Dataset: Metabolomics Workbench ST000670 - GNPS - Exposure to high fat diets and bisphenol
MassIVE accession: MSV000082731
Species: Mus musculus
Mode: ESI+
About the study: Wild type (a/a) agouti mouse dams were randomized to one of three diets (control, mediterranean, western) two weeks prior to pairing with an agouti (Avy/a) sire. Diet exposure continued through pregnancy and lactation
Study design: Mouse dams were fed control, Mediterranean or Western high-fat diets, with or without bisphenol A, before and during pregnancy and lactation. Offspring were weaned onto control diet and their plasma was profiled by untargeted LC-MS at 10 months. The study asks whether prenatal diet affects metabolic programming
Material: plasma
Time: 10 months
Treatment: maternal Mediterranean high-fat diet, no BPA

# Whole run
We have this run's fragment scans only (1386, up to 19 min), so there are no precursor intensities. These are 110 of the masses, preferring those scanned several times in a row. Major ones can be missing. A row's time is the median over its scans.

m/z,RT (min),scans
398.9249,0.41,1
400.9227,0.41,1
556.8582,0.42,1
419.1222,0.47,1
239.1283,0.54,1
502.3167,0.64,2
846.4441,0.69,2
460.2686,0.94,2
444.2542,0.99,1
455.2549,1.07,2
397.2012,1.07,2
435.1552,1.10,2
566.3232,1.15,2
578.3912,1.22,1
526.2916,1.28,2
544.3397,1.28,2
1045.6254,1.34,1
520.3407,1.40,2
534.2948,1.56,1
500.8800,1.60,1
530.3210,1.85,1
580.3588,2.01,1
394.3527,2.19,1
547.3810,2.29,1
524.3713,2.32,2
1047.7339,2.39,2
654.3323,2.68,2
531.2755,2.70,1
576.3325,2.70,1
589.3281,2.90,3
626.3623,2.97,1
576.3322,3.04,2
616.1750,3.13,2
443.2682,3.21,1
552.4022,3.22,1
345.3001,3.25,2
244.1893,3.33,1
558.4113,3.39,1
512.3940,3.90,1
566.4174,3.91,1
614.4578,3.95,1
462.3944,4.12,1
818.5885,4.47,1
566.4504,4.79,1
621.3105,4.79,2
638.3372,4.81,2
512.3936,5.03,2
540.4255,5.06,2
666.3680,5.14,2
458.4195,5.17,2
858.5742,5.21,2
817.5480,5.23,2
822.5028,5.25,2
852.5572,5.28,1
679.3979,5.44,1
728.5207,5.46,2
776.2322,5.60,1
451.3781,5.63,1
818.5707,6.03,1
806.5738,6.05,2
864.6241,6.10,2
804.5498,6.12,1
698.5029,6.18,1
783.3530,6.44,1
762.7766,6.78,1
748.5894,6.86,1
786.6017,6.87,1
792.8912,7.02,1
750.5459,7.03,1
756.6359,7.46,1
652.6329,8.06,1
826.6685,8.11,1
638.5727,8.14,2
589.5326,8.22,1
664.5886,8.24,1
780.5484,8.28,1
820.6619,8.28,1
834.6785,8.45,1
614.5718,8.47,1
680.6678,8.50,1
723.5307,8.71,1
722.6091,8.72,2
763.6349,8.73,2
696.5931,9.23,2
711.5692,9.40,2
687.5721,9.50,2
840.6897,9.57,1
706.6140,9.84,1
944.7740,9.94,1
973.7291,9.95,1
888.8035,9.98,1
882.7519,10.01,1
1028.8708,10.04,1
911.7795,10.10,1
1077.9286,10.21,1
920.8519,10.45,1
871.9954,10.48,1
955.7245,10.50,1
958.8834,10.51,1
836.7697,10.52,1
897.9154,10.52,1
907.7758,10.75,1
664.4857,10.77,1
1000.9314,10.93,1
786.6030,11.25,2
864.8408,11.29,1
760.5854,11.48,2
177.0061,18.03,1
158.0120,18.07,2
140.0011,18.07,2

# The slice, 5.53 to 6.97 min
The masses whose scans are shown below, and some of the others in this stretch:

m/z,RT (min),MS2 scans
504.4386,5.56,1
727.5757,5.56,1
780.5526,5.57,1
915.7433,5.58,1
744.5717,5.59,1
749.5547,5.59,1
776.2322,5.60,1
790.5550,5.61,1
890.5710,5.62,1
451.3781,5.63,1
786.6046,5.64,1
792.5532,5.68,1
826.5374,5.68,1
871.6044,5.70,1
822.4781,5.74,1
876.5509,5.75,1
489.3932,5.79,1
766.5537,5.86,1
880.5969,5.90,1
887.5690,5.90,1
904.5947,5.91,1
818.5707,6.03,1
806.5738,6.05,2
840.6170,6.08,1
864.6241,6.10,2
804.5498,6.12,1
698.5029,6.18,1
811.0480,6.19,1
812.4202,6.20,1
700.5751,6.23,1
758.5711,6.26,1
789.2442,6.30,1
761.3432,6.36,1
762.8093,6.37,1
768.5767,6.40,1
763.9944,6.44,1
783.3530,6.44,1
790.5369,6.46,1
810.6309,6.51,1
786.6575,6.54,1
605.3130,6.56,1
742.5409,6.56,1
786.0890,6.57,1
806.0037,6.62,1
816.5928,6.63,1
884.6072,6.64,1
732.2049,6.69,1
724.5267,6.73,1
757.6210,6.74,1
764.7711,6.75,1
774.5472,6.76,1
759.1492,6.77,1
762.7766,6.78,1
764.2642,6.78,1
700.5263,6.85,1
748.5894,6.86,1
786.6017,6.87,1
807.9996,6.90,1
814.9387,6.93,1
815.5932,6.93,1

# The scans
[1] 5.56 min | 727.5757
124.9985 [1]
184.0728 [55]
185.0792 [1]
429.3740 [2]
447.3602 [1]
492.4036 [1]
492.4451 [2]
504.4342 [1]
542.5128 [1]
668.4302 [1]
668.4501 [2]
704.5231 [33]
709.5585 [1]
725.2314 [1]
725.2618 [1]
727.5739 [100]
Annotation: sphingomyelin; SM 36:3;O2; C41H79N2O6P; [M+H]+.
Annotated peaks: 184.0728 = C5H15NO4P+ | 429.3740 = C29H49O2+ | 727.5739 = C41H80N2O6P+ precursor

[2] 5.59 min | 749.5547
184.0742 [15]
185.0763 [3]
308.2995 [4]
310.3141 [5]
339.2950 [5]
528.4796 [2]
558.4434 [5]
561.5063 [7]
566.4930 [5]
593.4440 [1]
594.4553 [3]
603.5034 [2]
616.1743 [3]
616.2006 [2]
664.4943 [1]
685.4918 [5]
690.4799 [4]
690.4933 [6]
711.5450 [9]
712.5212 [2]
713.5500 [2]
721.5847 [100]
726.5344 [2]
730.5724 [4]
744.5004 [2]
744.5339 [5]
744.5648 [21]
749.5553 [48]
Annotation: Comes out with scan 1, and together they fit one molecule, C41H79N2O6P, as [M+H]+ there and [M+Na]+ here. The ion is then C41H79N2NaO6P+.

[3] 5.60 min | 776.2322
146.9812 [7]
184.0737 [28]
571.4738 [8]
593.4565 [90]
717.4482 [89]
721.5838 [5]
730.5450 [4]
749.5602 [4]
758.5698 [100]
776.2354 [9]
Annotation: Likely siloxane background ion. A better scan would help confirm this. (p = 0.93)

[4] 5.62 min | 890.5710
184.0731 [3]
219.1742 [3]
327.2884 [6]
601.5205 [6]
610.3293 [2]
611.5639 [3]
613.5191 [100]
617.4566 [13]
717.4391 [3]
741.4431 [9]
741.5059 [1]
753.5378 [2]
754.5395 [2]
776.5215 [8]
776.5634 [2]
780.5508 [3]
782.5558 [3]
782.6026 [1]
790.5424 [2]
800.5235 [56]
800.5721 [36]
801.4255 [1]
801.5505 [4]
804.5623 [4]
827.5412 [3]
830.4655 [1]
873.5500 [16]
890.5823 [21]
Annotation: Ion formula C46H85NO13P+; adduct and structure open. (p = 0.94).
Annotated peaks: 327.2884 = C20H39O3+ | 601.5205 = C39H69O4+ | 613.5191 = C40H69O4+ | 617.4566 = C34H66O7P+ | 873.5500 = C46H82O13P+ loss of NH3 | 890.5823 = C46H85NO13P+ precursor

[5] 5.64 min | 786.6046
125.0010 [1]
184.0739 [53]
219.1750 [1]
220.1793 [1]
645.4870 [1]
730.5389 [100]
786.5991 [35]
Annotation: phosphatidylcholine; PC 36:2; C44H84NO8P; [M+H]+. Only the total of carbons and double bonds is known.
Annotated peaks: 184.0739 = C5H15NO4P+ | 730.5389 = C40H77NO8P+ loss of C4H8 | 786.5991 = C44H85NO8P+ precursor

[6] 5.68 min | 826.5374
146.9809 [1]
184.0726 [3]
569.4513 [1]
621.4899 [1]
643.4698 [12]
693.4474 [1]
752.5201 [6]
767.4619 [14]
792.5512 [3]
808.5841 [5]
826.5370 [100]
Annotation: Likely formula C46H78NO8P ([M+Na]+, ion C46H78NNaO8P+). (p = 0.96).
Annotated peaks: 767.4619 = C43H69NaO8P+ loss of C3H9N | 826.5370 = C46H78NNaO8P+ precursor

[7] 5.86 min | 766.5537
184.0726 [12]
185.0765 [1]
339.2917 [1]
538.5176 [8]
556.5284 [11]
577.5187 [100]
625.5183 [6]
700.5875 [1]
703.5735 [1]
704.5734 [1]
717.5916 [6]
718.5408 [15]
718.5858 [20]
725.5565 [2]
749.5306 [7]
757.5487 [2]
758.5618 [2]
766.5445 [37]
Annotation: Likely formula C40H77O10P ([M+NH4]+, ion C40H81NO10P+). (p = 0.83). Likely class: Glycerophospholipids.
Annotated peaks: 184.0726 = C5H15NO4P+ | 538.5176 = C34H68NO3+ | 556.5284 = C34H70NO4+ | 577.5187 = C37H69O4+ | 625.5183 = C34H74O7P+ | 718.5408 = C39H77NO8P+ loss of CH4O2 | 749.5306 = C40H78O10P+ loss of NH3

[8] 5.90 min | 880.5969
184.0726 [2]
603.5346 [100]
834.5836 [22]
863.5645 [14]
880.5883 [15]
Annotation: Ion formula C45H87NO13P+; adduct and structure open. (p = 1.00). Likely class: Glycerophospholipids.
Annotated peaks: 603.5346 = C39H71O4+ | 834.5836 = C44H85NO11P+ loss of CH2O2 | 863.5645 = C45H84O13P+ loss of NH3 | 880.5883 = C45H87NO13P+ precursor

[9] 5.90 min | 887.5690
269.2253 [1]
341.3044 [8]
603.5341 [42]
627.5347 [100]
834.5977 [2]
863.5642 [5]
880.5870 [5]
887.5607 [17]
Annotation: A weak lead: PI 38:4, C47H83O13P, [M+H]+. (p = 0.63).
Annotated peaks: 341.3044 = C21H41O3+ | 603.5341 = C39H71O4+ | 627.5347 = C41H71O4+ | 887.5607 = C47H84O13P+ precursor

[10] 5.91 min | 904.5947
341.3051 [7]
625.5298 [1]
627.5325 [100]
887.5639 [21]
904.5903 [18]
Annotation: Elutes with scan 9, and together they fit one molecule, C47H83O13P, as [M+H]+ there and [M+NH4]+ here. That would make the ion C47H87NO13P+.
Annotated peaks: 341.3051 = C21H41O3+ | 887.5639 = C47H84O13P+ loss of NH3 | 904.5903 = C47H87NO13P+ precursor

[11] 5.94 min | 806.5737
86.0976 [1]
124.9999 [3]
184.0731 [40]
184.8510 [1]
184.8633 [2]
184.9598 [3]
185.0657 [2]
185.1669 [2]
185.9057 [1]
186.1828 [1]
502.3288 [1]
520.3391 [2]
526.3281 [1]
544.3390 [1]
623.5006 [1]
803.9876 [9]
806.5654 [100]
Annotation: [M+H]+ of PC 38:6, C46H80NO8P (rule-based lipid annotation).
Annotated peaks: 124.9999 = C2H6O4P+ | 184.0731 = C5H15NO4P+ | 520.3391 = C26H51NO7P+ | 806.5654 = C46H81NO8P+ precursor

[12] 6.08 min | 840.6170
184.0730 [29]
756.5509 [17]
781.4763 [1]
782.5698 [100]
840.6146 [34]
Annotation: Best ion formula, uncertain: C47H87NO9P+. This ion alone may not settle the call. (p = 0.52).
Annotated peaks: 184.0730 = C5H15NO4P+ | 756.5509 = C42H79NO8P+ loss of C5H8O | 782.5698 = C44H81NO8P+ loss of C3H6O | 840.6146 = C47H87NO9P+ precursor

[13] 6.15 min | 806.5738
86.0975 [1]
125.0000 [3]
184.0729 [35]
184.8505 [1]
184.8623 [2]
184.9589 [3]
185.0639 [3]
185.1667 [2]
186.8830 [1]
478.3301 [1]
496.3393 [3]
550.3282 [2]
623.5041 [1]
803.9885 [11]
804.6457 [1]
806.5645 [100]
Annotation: [M+H]+ of PC 38:6, C46H80NO8P (rule-based lipid annotation).
Annotated peaks: 86.0975 = C5H12N+ | 125.0000 = C2H6O4P+ | 184.0729 = C5H15NO4P+ | 550.3282 = C30H49NO6P+ | 806.5645 = C46H81NO8P+ precursor

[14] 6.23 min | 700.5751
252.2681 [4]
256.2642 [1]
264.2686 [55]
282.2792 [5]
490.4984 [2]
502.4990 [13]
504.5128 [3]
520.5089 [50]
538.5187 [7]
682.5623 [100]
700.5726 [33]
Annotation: Lipid: HexCer 18:1;O2/16:0 (C40H77NO8, [M+H]+).
Annotated peaks: 264.2686 = C18H34N+ | 282.2792 = C18H36NO+ | 502.4990 = C34H64NO+ | 520.5089 = C34H66NO2+ | 538.5187 = C34H68NO3+ | 682.5623 = C40H76NO7+ loss of H2O | 700.5726 = C40H78NO8+ precursor

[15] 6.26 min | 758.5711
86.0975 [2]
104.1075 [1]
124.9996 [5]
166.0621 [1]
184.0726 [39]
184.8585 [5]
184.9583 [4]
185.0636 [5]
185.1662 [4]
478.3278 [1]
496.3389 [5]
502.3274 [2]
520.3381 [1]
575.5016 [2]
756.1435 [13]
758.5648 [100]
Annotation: Level 3: PC 34:2 | C42H80NO8P | [M+H]+.
Annotated peaks: 86.0975 = C5H12N+ | 124.9996 = C2H6O4P+ | 184.0726 = C5H15NO4P+ | 496.3389 = C24H51NO7P+ | 502.3274 = C26H49NO6P+ | 575.5016 = C37H67O4+ | 758.5648 = C42H81NO8P+ precursor

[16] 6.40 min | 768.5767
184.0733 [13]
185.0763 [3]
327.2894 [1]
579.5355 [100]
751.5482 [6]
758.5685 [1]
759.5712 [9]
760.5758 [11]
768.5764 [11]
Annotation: Level 3: PG 34:0 | C40H79O10P | [M+NH4]+.
Annotated peaks: 579.5355 = C37H71O4+ | 751.5482 = C40H80O10P+ loss of NH3 | 768.5764 = C40H83NO10P+ precursor

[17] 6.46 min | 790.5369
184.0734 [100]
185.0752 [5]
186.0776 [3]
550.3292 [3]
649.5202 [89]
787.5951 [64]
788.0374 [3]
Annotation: Ion formula C45H77NO8P+; adduct and structure open. (p = 0.98).
Annotated peaks: 184.0734 = C5H15NO4P+ | 649.5202 = C43H69O4+

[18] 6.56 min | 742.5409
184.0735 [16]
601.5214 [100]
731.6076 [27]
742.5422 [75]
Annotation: Ion formula C41H77NO8P+; adduct and structure open. (p = 0.94).
Annotated peaks: 184.0735 = C5H15NO4P+ | 601.5214 = C39H69O4+ | 742.5422 = C41H77NO8P+ precursor

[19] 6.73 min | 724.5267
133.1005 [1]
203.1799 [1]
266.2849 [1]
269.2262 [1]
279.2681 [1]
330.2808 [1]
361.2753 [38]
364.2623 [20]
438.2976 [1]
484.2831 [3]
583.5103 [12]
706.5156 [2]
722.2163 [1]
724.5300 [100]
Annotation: A weak lead: PE O-36:5, C41H74NO7P, [M+H]+. (p = 0.59).
Annotated peaks: 361.2753 = C23H37O3+ | 484.2831 = C25H43NO6P+ | 583.5103 = C39H67O3+ | 706.5156 = C41H73NO6P+ loss of H2O | 724.5300 = C41H75NO7P+ precursor

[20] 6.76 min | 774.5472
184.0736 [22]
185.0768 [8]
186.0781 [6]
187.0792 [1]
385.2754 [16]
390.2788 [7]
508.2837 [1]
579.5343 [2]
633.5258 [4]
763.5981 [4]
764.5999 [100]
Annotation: Ion formula C45H77NO7P+; adduct and structure open.

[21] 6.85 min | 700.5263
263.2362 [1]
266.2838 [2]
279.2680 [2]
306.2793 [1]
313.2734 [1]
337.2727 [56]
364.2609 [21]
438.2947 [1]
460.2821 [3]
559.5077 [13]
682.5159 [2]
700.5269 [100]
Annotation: A weak lead: PE O-34:3, C39H74NO7P, [M+H]+. (p = 0.58).
Annotated peaks: 337.2727 = C21H37O3+ | 460.2821 = C23H43NO6P+ | 559.5077 = C37H67O3+ | 700.5269 = C39H75NO7P+ precursor

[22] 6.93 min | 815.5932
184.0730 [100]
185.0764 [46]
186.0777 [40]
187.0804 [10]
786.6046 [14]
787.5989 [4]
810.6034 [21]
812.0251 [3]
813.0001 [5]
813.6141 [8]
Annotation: Likely formula C44H80NO9P ([M+NH4]+, ion C44H84N2O9P+). (p = 0.83).
Annotated peaks: 184.0730 = C5H15NO4P+ | 186.0777 = C8H12NO4+ | 787.5989 = C43H84N2O8P+ loss of CO

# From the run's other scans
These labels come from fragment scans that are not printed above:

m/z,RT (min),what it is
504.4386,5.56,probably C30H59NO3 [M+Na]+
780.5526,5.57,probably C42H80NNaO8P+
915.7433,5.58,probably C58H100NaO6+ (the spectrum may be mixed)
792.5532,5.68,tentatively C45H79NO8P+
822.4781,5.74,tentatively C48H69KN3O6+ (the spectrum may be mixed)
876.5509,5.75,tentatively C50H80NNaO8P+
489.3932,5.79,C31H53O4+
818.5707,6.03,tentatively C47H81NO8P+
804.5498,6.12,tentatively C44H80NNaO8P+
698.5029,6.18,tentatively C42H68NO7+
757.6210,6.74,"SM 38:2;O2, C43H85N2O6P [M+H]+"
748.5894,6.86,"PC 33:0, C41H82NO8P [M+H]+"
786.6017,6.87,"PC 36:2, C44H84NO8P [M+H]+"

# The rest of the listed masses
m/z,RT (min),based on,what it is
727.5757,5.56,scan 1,"SM 36:3;O2, C41H79N2O6P [M+H]+"
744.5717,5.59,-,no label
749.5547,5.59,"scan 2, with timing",probably [M+Na]+ of the molecule that gives 727.5757 (SM 36:3;O2)
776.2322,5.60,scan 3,probably a siloxane background ion
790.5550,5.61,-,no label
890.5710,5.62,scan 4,C46H85NO13P+
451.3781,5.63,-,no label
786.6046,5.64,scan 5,"PC 36:2, C44H84NO8P [M+H]+"
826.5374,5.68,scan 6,probably C46H78NO8P [M+Na]+
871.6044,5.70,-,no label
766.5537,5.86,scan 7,probably C40H77O10P [M+NH4]+
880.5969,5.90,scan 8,C45H87NO13P+
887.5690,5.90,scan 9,"tentatively PI 38:4, C47H83O13P [M+H]+"
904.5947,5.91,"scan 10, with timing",probably [M+NH4]+ of the molecule that gives 887.5690 (tentatively PI 38:4)
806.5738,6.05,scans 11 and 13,"PC 38:6, C46H80NO8P [M+H]+"
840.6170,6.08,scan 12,tentatively C47H87NO9P+
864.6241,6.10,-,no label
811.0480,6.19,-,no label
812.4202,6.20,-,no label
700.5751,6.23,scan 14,"HexCer 18:1;O2/16:0, C40H77NO8 [M+H]+"
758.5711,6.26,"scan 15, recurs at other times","PC 34:2, C42H80NO8P [M+H]+ (perhaps background, or a peak's tail)"
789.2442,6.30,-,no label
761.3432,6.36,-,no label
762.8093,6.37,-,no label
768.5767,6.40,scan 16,"PG 34:0 or its isomer BMP, C40H79O10P [M+NH4]+"
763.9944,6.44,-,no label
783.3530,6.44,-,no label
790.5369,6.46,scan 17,C45H77NO8P+
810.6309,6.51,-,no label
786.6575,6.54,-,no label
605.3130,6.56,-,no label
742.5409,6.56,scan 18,C41H77NO8P+
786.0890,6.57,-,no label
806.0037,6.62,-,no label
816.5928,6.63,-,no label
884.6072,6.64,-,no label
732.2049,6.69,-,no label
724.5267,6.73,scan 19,"tentatively PE O-36:5, C41H74NO7P [M+H]+"
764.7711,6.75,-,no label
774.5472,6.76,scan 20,probably C45H77NO7P+
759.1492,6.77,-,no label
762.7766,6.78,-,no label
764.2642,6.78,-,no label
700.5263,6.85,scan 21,"tentatively PE O-34:3, C39H74NO7P [M+H]+"
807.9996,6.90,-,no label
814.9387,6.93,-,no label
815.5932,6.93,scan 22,probably C44H80NO9P [M+NH4]+

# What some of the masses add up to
- At 5.56 min, 2 masses probably come from one molecule, SM 36:3;O2 (C41H79N2O6P): 727.5757 [M+H]+ and 749.5547 [M+Na]+.
- At 5.90 min, 2 masses probably come from one molecule, tentatively PI 38:4 (C47H83O13P): 887.5690 [M+H]+ and 904.5947 [M+NH4]+.